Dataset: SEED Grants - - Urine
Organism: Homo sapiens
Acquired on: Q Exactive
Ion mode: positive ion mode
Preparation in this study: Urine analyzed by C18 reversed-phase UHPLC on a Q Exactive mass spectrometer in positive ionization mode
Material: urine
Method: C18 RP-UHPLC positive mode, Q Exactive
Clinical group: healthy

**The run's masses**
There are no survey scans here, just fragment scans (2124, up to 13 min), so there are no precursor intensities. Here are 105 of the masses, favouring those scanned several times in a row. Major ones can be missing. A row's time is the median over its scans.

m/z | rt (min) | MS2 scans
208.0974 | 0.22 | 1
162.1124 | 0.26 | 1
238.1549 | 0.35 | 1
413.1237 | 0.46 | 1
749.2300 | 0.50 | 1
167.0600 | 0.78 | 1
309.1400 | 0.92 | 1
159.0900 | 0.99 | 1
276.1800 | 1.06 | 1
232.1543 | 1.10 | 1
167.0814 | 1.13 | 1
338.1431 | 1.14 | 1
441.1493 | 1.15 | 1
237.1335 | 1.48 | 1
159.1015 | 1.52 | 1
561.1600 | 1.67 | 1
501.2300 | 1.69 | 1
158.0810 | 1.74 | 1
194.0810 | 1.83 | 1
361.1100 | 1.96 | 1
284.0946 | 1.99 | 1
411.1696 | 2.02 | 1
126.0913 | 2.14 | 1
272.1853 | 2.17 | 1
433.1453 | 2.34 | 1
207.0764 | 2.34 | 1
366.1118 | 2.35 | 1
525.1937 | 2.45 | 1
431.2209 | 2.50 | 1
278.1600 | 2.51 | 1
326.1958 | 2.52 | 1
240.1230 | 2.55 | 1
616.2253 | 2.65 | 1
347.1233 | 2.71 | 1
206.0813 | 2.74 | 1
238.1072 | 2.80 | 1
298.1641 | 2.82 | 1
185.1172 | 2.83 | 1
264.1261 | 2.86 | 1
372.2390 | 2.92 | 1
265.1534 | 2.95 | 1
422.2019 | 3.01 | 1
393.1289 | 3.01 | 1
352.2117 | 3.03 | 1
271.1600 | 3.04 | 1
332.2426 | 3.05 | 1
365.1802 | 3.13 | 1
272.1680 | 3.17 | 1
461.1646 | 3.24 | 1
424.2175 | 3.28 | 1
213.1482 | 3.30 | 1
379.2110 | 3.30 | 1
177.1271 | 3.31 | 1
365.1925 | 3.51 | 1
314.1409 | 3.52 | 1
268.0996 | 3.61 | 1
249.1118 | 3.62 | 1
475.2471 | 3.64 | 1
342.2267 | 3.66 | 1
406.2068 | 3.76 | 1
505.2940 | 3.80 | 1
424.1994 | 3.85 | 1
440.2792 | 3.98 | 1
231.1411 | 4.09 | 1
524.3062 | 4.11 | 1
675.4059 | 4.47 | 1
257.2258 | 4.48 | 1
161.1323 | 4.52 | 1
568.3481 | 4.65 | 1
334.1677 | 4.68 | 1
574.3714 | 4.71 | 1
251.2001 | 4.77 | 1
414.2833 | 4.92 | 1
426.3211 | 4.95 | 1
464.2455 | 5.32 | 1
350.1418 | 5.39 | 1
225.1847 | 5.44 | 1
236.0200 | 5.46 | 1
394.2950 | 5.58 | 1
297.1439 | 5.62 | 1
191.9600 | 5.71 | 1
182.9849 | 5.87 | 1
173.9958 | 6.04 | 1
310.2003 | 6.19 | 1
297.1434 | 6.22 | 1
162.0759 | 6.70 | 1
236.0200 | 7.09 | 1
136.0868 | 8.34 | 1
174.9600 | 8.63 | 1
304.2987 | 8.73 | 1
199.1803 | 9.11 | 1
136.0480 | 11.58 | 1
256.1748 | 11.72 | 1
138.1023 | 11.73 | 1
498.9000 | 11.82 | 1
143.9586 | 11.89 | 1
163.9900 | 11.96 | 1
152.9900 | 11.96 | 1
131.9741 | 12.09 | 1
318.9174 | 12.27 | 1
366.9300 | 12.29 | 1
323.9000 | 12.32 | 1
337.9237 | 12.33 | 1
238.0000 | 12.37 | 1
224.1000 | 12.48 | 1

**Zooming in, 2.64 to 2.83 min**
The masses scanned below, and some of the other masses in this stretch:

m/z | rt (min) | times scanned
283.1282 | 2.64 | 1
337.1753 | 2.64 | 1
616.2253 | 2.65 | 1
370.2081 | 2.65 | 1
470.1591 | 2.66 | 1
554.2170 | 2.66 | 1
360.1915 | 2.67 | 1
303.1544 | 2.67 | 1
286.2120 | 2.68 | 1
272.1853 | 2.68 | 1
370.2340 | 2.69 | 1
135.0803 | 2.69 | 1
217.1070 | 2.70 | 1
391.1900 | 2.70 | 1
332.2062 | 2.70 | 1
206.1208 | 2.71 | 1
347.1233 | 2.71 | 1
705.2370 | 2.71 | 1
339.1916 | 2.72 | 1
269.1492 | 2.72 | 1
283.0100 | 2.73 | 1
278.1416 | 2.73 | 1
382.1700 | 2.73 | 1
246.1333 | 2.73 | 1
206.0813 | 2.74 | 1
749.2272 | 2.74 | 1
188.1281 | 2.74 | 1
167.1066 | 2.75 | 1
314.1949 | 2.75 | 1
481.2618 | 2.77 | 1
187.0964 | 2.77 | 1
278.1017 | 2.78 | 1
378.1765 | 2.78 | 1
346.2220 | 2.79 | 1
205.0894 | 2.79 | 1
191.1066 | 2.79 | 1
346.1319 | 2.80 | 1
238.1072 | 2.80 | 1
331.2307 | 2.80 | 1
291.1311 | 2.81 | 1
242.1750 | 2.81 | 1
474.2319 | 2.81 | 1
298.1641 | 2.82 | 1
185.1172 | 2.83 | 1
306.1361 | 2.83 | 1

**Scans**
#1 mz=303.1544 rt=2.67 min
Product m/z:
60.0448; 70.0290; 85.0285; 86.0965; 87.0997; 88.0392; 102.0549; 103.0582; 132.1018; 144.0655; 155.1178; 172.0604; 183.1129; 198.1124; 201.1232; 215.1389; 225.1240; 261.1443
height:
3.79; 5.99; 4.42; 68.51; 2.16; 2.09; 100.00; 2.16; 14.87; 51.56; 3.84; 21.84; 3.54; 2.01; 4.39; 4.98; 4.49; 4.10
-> C13H23N2O6+; most likely C13H22N2O6 as [M+H]+. No structure assigned.
Assigned peaks:
70.0290 = C3H4NO+
85.0285 = C4H5O2+
86.0965 = C5H12N+
102.0549 = C4H8NO2+
132.1018 = C6H14NO2+
144.0655 = C6H10NO3+
172.0604 = C7H10NO4+
201.1232 = C9H17N2O3+
215.1389 = C10H19N2O3+
225.1240 = C11H17N2O3+
261.1443 = C11H21N2O5+

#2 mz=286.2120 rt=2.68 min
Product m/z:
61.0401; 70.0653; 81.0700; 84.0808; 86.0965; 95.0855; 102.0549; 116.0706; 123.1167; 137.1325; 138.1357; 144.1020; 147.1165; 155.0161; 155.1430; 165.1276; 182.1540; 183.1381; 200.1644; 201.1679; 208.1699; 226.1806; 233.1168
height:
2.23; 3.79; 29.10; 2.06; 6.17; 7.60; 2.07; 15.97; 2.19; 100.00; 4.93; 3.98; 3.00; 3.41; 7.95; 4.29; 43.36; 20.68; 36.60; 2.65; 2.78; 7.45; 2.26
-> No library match. Candidate ion formulas, none certain: C14H28N3O3+ 0.40. By mass alone: 137.1325 C10H17+, 116.0706 C5H10NO2+, 95.0855 C7H11+, 86.0965 C5H12N+, 81.0700 C6H9+.

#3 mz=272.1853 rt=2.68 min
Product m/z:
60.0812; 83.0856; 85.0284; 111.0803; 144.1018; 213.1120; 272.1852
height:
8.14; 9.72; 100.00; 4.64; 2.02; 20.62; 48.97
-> [M+H]+ of CAR 7:1, C14H25NO4 (rule-based lipid annotation). Double-bond position and branching are not determined.
Assigned peaks:
60.0812 = C3H10N+
83.0856 = C6H11+
85.0284 = C4H5O2+
111.0803 = C7H11O+
213.1120 = C11H17O4+
272.1852 = C14H26NO4+ (precursor)

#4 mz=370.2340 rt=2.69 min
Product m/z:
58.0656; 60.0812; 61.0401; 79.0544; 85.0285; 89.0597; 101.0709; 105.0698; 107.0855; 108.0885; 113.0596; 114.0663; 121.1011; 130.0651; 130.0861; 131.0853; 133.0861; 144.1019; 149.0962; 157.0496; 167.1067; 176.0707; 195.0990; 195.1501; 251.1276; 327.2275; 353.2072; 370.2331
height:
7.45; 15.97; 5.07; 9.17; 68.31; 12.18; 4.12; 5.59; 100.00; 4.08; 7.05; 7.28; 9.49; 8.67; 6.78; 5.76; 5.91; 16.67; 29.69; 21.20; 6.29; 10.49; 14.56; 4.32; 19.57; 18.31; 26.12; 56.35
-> Level 4: C18H31N3O5 | [M+H]+.
Assigned peaks:
58.0656 = C3H8N+
60.0812 = C3H10N+
79.0544 = C6H7+
85.0285 = C4H5O2+
101.0709 = C4H9N2O+
105.0698 = C8H9+
107.0855 = C8H11+
113.0596 = C6H9O2+
114.0663 = C4H8N3O+
121.1011 = C9H13+
130.0651 = C9H8N+
130.0861 = C6H12NO2+
131.0853 = C10H11+
144.1019 = C7H14NO2+
149.0962 = C10H13O+
157.0496 = C7H9O4+
167.1067 = C10H15O2+
176.0707 = C10H10NO2+
195.1501 = C11H19N2O+
251.1276 = C14H19O4+
327.2275 = C17H31N2O4+
353.2072 = C18H29N2O5+
370.2331 = C18H32N3O5+ (precursor)

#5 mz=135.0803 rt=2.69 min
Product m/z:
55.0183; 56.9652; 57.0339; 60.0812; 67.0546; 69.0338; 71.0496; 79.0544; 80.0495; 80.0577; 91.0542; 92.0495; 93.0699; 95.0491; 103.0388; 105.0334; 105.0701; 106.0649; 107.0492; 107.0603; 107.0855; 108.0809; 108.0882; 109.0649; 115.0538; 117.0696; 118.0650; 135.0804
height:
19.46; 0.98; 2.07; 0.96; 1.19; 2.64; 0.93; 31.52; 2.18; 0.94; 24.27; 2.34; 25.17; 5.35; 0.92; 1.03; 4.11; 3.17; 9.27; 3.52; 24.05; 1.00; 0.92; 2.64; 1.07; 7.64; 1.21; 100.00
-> The ion is C9H11O+.
Assigned peaks:
55.0183 = C3H3O+
57.0339 = C3H5O+
69.0338 = C4H5O+
79.0544 = C6H7+
91.0542 = C7H7+
93.0699 = C7H9+
95.0491 = C6H7O+
105.0701 = C8H9+
107.0492 = C7H7O+
107.0855 = C8H11+
109.0649 = C7H9O+
117.0696 = C9H9+
135.0804 = C9H11O+ (precursor)

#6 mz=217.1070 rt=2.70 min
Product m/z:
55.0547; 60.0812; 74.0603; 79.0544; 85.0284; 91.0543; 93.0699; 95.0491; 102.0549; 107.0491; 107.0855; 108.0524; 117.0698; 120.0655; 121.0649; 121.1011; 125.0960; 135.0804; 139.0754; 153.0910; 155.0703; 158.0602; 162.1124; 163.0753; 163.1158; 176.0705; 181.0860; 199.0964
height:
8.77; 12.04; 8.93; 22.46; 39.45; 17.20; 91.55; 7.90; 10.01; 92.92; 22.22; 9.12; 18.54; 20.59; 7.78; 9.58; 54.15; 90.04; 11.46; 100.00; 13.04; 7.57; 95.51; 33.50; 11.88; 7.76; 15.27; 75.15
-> C10H17O5+; most likely C10H16O5 as [M+H]+. No structure assigned.
Assigned peaks:
55.0547 = C4H7+
79.0544 = C6H7+
85.0284 = C4H5O2+
91.0543 = C7H7+
93.0699 = C7H9+
95.0491 = C6H7O+
107.0491 = C7H7O+
107.0855 = C8H11+
117.0698 = C9H9+
121.0649 = C8H9O+
121.1011 = C9H13+
125.0960 = C8H13O+
135.0804 = C9H11O+
139.0754 = C8H11O2+
153.0910 = C9H13O2+
155.0703 = C8H11O3+
163.0753 = C10H11O2+
181.0860 = C10H13O3+
199.0964 = C10H15O4+

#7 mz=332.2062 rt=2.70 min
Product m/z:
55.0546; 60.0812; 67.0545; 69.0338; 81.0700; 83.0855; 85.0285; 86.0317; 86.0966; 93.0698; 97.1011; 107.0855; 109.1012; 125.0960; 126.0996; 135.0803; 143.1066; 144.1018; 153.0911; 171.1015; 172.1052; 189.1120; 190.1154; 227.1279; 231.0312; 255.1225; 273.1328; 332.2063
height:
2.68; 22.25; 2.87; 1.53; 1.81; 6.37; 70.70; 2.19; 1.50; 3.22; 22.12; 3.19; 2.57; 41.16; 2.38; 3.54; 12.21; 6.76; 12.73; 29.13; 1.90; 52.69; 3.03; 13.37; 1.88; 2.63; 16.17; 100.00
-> Level 3: CAR 9:1;O2 | C16H29NO6 | [M+H]+. Only the carbons, unsaturation and extra oxygens of the chain are known.
Assigned peaks:
60.0812 = C3H10N+
67.0545 = C5H7+
83.0855 = C6H11+
85.0285 = C4H5O2+
93.0698 = C7H9+
97.1011 = C7H13+
107.0855 = C8H11+
125.0960 = C8H13O+
135.0803 = C9H11O+
143.1066 = C8H15O2+
144.1018 = C7H14NO2+
153.0911 = C9H13O2+
171.1015 = C9H15O3+
189.1120 = C9H17O4+
227.1279 = C12H19O4+
273.1328 = C13H21O6+
332.2063 = C16H30NO6+ (precursor)

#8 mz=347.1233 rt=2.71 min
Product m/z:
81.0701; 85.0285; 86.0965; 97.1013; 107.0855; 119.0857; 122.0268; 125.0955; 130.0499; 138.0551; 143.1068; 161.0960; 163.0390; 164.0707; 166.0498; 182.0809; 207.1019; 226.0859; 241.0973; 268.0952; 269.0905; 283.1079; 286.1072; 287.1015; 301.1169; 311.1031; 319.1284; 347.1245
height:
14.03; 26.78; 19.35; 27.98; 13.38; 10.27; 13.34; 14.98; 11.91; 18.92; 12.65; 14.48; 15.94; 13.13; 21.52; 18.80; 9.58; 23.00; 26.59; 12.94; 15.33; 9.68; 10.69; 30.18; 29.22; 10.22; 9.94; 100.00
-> Tentative composition C17H19N2O6+. This spectrum alone may not be enough to confirm it.
Assigned peaks:
81.0701 = C6H9+
85.0285 = C4H5O2+
86.0965 = C5H12N+
97.1013 = C7H13+
107.0855 = C8H11+
119.0857 = C9H11+
125.0955 = C8H13O+
130.0499 = C5H8NO3+
138.0551 = C7H8NO2+
161.0960 = C11H13O+
163.0390 = C9H7O3+
164.0707 = C9H10NO2+
166.0498 = C8H8NO3+
182.0809 = C9H12NO3+
207.1019 = C12H15O3+
226.0859 = C14H12NO2+
241.0973 = C14H13N2O2+
268.0952 = C13H16O6+•
269.0905 = C15H13N2O3+
283.1079 = C16H15N2O3+
286.1072 = C16H16NO4+
287.1015 = C15H15N2O4+
301.1169 = C16H17N2O4+
311.1031 = C17H15N2O4+
319.1284 = C16H19N2O5+
347.1245 = C17H19N2O6+ (precursor)

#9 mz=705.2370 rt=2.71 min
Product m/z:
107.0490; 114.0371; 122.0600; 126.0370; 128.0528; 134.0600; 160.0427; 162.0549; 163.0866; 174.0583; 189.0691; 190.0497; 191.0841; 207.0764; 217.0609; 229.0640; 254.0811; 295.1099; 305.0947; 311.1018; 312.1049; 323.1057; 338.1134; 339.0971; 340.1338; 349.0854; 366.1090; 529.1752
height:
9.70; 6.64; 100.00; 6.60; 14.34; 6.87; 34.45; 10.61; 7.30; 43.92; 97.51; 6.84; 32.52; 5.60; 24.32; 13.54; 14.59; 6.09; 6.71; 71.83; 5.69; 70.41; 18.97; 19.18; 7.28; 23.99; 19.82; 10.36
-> Tentatively CC1(C)SC(CNC(=O)C(NC(=O)C(NC(=O)C(N)c2ccc(O)cc2)C2NC(C(=O)O)C(C)(C)S2)c2ccc(O)cc2)NC1C(=O)O or a related isomer (C31H40N6O9S2, [M+H]+).
Ranked candidates for C31H40N6O9S2 [M+H]+:
CC1(C)SC(CNC(=O)C(NC(=O)C(NC(=O)C(N)c2ccc(O)cc2)C2NC(C(=O)O)C(C)(C)S2)c2ccc(O)cc2)NC1C(=O)O 0.38
not listed 0.62
Assigned peaks:
107.0490 = C7H7O+
114.0371 = C5H8NS+
122.0600 = C7H8NO+
126.0370 = C6H8NS+
128.0528 = C6H10NS+
134.0600 = C8H8NO+
160.0427 = C6H10NO2S+
162.0549 = C9H8NO2+
163.0866 = C9H11N2O+
174.0583 = C7H12NO2S+
190.0497 = C10H8NO3+
191.0841 = C7H15N2O2S+
207.0764 = C10H11N2O3+

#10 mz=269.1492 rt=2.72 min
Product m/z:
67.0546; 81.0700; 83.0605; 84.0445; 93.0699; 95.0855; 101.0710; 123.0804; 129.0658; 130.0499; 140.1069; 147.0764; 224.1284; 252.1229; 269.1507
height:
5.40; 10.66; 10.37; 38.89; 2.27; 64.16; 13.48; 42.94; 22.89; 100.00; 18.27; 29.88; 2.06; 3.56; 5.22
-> C13H21N2O4+; most likely C13H20N2O4 as [M+H]+. No structure assigned.
Assigned peaks:
67.0546 = C5H7+
81.0700 = C6H9+
83.0605 = C4H7N2+
84.0445 = C4H6NO+
95.0855 = C7H11+
101.0710 = C4H9N2O+
123.0804 = C8H11O+
129.0658 = C5H9N2O2+
130.0499 = C5H8NO3+
140.1069 = C8H14NO+
147.0764 = C5H11N2O3+
269.1507 = C13H21N2O4+ (precursor)

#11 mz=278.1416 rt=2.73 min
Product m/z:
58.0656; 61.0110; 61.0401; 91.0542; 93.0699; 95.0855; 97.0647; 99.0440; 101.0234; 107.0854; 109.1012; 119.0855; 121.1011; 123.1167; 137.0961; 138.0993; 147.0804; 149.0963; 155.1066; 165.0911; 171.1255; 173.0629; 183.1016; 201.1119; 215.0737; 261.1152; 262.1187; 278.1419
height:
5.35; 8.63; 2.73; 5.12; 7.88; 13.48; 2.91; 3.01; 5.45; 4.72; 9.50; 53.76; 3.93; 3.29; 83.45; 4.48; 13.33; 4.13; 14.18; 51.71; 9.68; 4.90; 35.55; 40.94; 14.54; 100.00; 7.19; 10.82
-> The ion is C12H24NO4S+.
Assigned peaks:
61.0110 = C2H5S+
91.0542 = C7H7+
93.0699 = C7H9+
95.0855 = C7H11+
101.0234 = C4H5O3+
107.0854 = C8H11+
109.1012 = C8H13+
119.0855 = C9H11+
137.0961 = C9H13O+
147.0804 = C10H11O+
149.0963 = C10H13O+
155.1066 = C9H15O2+
165.0911 = C10H13O2+
173.0629 = C8H13O2S+
183.1016 = C10H15O3+
201.1119 = C10H17O4+
215.0737 = C10H15O3S+
261.1152 = C12H21O4S+
278.1419 = C12H24NO4S+ (precursor)

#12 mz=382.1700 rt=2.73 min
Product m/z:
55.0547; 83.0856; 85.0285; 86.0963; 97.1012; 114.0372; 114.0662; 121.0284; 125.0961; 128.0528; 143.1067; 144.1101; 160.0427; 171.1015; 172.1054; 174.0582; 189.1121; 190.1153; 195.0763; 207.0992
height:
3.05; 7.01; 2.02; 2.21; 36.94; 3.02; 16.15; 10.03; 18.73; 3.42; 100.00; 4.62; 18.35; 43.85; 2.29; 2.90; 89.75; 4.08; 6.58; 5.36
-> C15H28NO10+; most likely C15H24O10 as [M+NH4]+. No structure assigned.
Assigned peaks:
83.0856 = C6H11+
97.1012 = C7H13+
121.0284 = C7H5O2+
125.0961 = C8H13O+
143.1067 = C8H15O2+
171.1015 = C9H15O3+
189.1121 = C9H17O4+

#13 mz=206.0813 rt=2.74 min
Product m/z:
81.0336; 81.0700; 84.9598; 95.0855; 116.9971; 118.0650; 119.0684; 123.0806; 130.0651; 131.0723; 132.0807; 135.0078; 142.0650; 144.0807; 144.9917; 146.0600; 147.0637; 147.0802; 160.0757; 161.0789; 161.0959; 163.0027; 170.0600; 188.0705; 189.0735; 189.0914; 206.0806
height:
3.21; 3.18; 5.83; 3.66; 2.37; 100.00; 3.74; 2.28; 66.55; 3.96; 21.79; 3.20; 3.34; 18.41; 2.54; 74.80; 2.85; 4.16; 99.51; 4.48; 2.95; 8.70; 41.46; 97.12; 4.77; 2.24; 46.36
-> [M+H]+, C11H11NO3, O=C(O)C(O)Cc1c[nH]c2ccccc12, Indolelactic acid [level 2] No standard was run, so an isomer is possible.
Assigned peaks:
118.0650 = C8H8N+ from *c1c[nH]c2ccccc12
130.0651 = C9H8N+ indolylmethyl (quinolinium)
132.0807 = C9H10N+ from *Cc1c[nH]c2ccccc12
142.0650 = C10H8N+
144.0807 = C10H10N+
146.0600 = C9H8NO+
160.0757 = C10H10NO+
170.0600 = C11H8NO+
188.0705 = C11H10NO2+
206.0806 = C11H12NO3+ (precursor)

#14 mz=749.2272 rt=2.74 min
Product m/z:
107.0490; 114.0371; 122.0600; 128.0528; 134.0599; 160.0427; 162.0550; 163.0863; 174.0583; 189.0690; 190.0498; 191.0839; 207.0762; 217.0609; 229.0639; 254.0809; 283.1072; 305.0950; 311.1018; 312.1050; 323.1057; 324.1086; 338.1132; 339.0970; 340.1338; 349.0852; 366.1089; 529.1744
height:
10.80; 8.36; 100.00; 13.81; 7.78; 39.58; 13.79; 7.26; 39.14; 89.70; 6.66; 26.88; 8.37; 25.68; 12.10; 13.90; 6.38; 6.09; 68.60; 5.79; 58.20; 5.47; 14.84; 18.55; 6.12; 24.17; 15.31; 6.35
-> C32H41N6O11S2+; most likely C32H40N6O11S2 as [M+H]+. No structure assigned.
Ranked candidates for C32H40N6O11S2 [M+H]+:
CC1(C)SC(C(NC(=O)C(NC(=O)C(NC(=O)C(N)c2ccc(O)cc2)C2NC(C(=O)O)C(C)(C)S2)c2ccc(O)cc2)C(=O)O)NC1C(=O)O 0.35
CC1(C)SC(CNC(=O)C(NC(=O)C(NC(=O)C(NC(=O)O)c2ccc(O)cc2)C2NC(C(=O)O)C(C)(C)S2)c2ccc(O)cc2)NC1C(=O)O (in silico) 0.06
CC1(C)SC(CN(C(=O)O)C(=O)C(NC(=O)C(NC(=O)C(N)c2ccc(O)cc2)C2NC(C(=O)O)C(C)(C)S2)c2ccc(O)cc2)NC1C(=O)O (in silico) 0.03
not listed 0.56
Assigned peaks:
107.0490 = C7H7O+
114.0371 = C5H8NS+
122.0600 = C7H8NO+
128.0528 = C6H10NS+
134.0599 = C8H8NO+
160.0427 = C6H10NO2S+
162.0550 = C9H8NO2+
163.0863 = C9H11N2O+
174.0583 = C7H12NO2S+
190.0498 = C10H8NO3+
191.0839 = C7H15N2O2S+
207.0762 = C10H11N2O3+

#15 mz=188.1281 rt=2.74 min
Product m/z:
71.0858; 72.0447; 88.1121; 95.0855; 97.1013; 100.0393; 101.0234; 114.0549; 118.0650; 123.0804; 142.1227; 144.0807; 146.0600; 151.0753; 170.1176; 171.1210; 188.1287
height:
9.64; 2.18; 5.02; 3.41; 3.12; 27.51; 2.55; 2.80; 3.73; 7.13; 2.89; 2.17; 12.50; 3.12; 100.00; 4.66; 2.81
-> C9H18NO3+; most likely C9H17NO3 as [M+H]+. No structure assigned.
Assigned peaks:
71.0858 = C5H11+
88.1121 = C5H14N+
100.0393 = C4H6NO2+
123.0804 = C8H11O+
170.1176 = C9H16NO2+
188.1287 = C9H18NO3+ (precursor)

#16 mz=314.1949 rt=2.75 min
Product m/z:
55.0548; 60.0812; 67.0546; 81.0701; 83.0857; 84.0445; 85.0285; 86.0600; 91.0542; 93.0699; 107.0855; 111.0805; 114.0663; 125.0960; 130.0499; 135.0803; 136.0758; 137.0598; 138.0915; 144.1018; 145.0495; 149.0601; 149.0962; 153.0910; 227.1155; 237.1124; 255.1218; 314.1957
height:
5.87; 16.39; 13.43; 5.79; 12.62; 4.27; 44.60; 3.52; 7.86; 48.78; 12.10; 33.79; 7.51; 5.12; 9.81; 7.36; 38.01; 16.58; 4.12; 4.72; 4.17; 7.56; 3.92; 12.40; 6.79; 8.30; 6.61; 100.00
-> Fragments are those of a acylcarnitine. Mass fits CAR 9:2;O, C16H27NO5, as [M+H]+.
Assigned peaks:
55.0548 = C4H7+
60.0812 = C3H10N+
67.0546 = C5H7+
81.0701 = C6H9+
83.0857 = C6H11+
84.0445 = C4H6NO+
85.0285 = C4H5O2+
86.0600 = C4H8NO+
91.0542 = C7H7+
93.0699 = C7H9+
107.0855 = C8H11+
111.0805 = C7H11O+
125.0960 = C8H13O+
130.0499 = C5H8NO3+
135.0803 = C9H11O+
136.0758 = C8H10NO+
137.0598 = C8H9O2+
138.0915 = C8H12NO+
144.1018 = C7H14NO2+
145.0495 = C6H9O4+
149.0601 = C9H9O2+
149.0962 = C10H13O+
153.0910 = C9H13O2+
227.1155 = C11H17NO4+•
237.1124 = C13H17O4+
255.1218 = C13H19O5+
314.1957 = C16H28NO5+ (precursor)

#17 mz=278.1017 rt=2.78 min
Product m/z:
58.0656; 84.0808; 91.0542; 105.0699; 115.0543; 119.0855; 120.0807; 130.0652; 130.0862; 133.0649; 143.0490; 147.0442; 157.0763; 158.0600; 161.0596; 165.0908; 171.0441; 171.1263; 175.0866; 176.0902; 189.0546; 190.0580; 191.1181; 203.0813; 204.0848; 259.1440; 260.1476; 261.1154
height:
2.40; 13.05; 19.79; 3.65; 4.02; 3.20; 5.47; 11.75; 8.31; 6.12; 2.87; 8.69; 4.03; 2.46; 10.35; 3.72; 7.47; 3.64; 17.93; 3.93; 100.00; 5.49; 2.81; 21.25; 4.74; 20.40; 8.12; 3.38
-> C14H16NO5+; most likely C14H15NO5 as [M+H]+. No structure assigned. A better scan would help confirm this.
Assigned peaks:
84.0808 = C5H10N+
91.0542 = C7H7+
115.0543 = C9H7+
120.0807 = C8H10N+
130.0652 = C9H8N+
130.0862 = C6H12NO2+
133.0649 = C9H9O+
147.0442 = C9H7O2+
161.0596 = C10H9O2+
171.0441 = C11H7O2+
189.0546 = C11H9O3+

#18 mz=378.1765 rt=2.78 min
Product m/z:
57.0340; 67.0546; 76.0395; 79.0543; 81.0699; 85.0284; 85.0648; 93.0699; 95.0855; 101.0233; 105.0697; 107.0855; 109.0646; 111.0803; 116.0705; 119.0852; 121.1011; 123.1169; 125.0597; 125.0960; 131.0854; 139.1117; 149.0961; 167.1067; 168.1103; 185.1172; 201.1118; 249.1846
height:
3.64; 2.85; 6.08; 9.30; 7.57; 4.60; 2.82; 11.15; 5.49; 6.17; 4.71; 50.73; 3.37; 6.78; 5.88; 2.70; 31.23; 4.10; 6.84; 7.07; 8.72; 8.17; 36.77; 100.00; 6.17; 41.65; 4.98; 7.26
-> C16H28NO9+; most likely C16H24O9 as [M+NH4]+. No structure assigned.
Assigned peaks:
79.0543 = C6H7+
81.0699 = C6H9+
85.0284 = C4H5O2+
93.0699 = C7H9+
95.0855 = C7H11+
101.0233 = C4H5O3+
105.0697 = C8H9+
107.0855 = C8H11+
111.0803 = C7H11O+
121.1011 = C9H13+
123.1169 = C9H15+
125.0597 = C7H9O2+
125.0960 = C8H13O+
131.0854 = C10H11+
139.1117 = C9H15O+
149.0961 = C10H13O+
167.1067 = C10H15O2+
185.1172 = C10H17O3+
201.1118 = C10H17O4+

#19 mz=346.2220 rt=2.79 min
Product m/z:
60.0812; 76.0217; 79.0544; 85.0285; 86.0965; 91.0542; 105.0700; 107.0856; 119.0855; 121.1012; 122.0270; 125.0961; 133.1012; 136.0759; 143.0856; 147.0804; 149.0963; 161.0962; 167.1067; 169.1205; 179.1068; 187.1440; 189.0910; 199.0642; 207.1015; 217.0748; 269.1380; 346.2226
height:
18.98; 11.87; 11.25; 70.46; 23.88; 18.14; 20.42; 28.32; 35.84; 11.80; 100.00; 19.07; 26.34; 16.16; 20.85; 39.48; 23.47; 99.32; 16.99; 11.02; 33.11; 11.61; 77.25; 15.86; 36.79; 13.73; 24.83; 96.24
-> acylcarnitine; CAR 10:1;O2; C17H31NO6; [M+H]+. Only the carbons, unsaturation and extra oxygens of the chain are known.
Assigned peaks:
60.0812 = C3H10N+
79.0544 = C6H7+
85.0285 = C4H5O2+
86.0965 = C5H12N+
91.0542 = C7H7+
105.0700 = C8H9+
107.0856 = C8H11+
119.0855 = C9H11+
121.1012 = C9H13+
125.0961 = C8H13O+
133.1012 = C10H13+
136.0759 = C8H10NO+
143.0856 = C11H11+
147.0804 = C10H11O+
149.0963 = C10H13O+
161.0962 = C11H13O+
167.1067 = C10H15O2+
179.1068 = C11H15O2+
189.0910 = C12H13O2+
269.1380 = C14H21O5+
346.2226 = C17H32NO6+ (precursor)

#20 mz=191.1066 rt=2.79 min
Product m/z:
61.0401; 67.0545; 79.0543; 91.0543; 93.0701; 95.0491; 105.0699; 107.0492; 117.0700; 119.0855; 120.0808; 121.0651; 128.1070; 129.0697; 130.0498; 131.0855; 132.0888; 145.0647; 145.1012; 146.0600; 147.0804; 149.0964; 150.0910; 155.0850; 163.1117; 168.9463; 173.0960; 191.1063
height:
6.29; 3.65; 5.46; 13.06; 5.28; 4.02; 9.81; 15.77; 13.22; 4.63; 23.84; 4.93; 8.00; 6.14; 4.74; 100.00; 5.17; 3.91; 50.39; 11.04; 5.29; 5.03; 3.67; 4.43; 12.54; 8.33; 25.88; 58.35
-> The ion is best explained as C12H15O2+.
Assigned peaks:
79.0543 = C6H7+
91.0543 = C7H7+
93.0701 = C7H9+
95.0491 = C6H7O+
105.0699 = C8H9+
107.0492 = C7H7O+
117.0700 = C9H9+
119.0855 = C9H11+
121.0651 = C8H9O+
129.0697 = C10H9+
131.0855 = C10H11+
145.1012 = C11H13+
147.0804 = C10H11O+
149.0964 = C10H13O+
155.0850 = C12H11+
163.1117 = C11H15O+
173.0960 = C12H13O+
191.1063 = C12H15O2+ (precursor)

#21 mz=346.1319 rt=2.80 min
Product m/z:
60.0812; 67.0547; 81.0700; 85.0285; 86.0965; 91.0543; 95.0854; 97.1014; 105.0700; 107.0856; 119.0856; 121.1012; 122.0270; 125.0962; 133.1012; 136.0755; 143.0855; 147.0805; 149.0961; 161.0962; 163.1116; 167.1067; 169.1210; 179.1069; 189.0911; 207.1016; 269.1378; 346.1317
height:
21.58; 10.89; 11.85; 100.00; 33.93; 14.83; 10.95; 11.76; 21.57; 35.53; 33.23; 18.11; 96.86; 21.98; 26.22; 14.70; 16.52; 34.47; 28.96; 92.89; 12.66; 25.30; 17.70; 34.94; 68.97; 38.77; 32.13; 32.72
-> Tentative composition C15H24NO6S+.
Assigned peaks:
60.0812 = C3H10N+
67.0547 = C5H7+
81.0700 = C6H9+
85.0285 = C4H5O2+
86.0965 = C5H12N+
91.0543 = C7H7+
95.0854 = C7H11+
97.1014 = C7H13+
105.0700 = C8H9+
107.0856 = C8H11+
119.0856 = C9H11+
121.1012 = C9H13+
122.0270 = C3H8NO2S+
125.0962 = C8H13O+
133.1012 = C10H13+
136.0755 = C8H10NO+
143.0855 = C11H11+
147.0805 = C10H11O+
149.0961 = C10H13O+
161.0962 = C11H13O+
163.1116 = C11H15O+
167.1067 = C10H15O2+
179.1069 = C11H15O2+
189.0911 = C12H13O2+
207.1016 = C12H15O3+
269.1378 = C14H21O5+
346.1317 = C15H24NO6S+ (precursor)

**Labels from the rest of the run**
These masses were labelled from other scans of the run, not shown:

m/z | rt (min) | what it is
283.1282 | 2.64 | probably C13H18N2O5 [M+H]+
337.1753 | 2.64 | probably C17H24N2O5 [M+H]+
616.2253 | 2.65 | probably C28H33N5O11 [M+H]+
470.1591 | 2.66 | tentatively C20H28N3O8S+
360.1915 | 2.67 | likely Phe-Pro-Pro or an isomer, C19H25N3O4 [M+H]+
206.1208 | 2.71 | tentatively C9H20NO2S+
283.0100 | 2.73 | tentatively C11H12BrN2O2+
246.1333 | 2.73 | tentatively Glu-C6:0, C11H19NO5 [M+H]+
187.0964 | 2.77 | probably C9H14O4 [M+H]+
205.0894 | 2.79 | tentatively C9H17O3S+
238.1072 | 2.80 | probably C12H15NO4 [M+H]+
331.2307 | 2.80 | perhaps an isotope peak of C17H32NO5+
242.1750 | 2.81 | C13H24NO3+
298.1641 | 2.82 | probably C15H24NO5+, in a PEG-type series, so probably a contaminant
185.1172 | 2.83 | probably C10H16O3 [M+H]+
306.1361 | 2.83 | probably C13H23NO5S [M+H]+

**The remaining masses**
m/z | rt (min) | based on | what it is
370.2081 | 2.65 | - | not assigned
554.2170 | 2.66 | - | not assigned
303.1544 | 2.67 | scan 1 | probably C13H22N2O6 [M+H]+
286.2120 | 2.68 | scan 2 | not assigned
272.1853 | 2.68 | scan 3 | CAR 7:1, C14H25NO4 [M+H]+
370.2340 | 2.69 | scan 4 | probably C18H31N3O5 [M+H]+
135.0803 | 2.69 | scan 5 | C9H11O+
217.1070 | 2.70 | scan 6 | probably C10H16O5 [M+H]+
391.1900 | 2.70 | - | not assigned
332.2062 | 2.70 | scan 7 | CAR 9:1;O2, C16H29NO6 [M+H]+
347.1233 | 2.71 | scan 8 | tentatively C17H19N2O6+
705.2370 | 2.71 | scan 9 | tentatively CC1(C)SC(CNC(=O)C(NC(=O)C(NC(=O)C(N)c2ccc(O)cc2)C2NC(C(=O)O)C(C)(C)S2)c2ccc(O)cc2)NC1C(=O)O or an isomer, C31H40N6O9S2 [M+H]+
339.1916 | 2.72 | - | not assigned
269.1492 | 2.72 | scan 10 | probably C13H20N2O4 [M+H]+
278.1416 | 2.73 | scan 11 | C12H24NO4S+
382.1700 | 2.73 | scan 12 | probably C15H24O10 [M+NH4]+
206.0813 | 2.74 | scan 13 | putatively Indolelactic acid, C11H11NO3 [M+H]+
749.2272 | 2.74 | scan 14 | probably C32H40N6O11S2 [M+H]+
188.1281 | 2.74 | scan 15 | probably C9H17NO3 [M+H]+
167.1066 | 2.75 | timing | probably [M+H-H2O]+ of the molecule that gives 185.1172 (C10H16O3)
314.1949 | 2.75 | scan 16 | CAR 9:2;O, C16H27NO5 [M+H]+
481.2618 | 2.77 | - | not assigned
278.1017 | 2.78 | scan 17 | probably C14H15NO5 [M+H]+
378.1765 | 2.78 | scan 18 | probably C16H24O9 [M+NH4]+
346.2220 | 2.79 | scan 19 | CAR 10:1;O2, C17H31NO6 [M+H]+
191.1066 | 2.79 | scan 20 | C12H15O2+
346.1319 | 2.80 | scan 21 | tentatively C15H24NO6S+
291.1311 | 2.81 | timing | probably [M+Na]+ of the molecule that gives 269.1492 (C13H20N2O4)
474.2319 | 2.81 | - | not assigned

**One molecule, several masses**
- At 2.72 min, 2 masses probably come from one molecule, C13H20N2O4: 269.1492 [M+H]+ and 291.1311 [M+Na]+.
- At 2.83 min, 2 masses probably come from one molecule, C10H16O3: 185.1172 [M+H]+ and 167.1066 [M+H-H2O]+.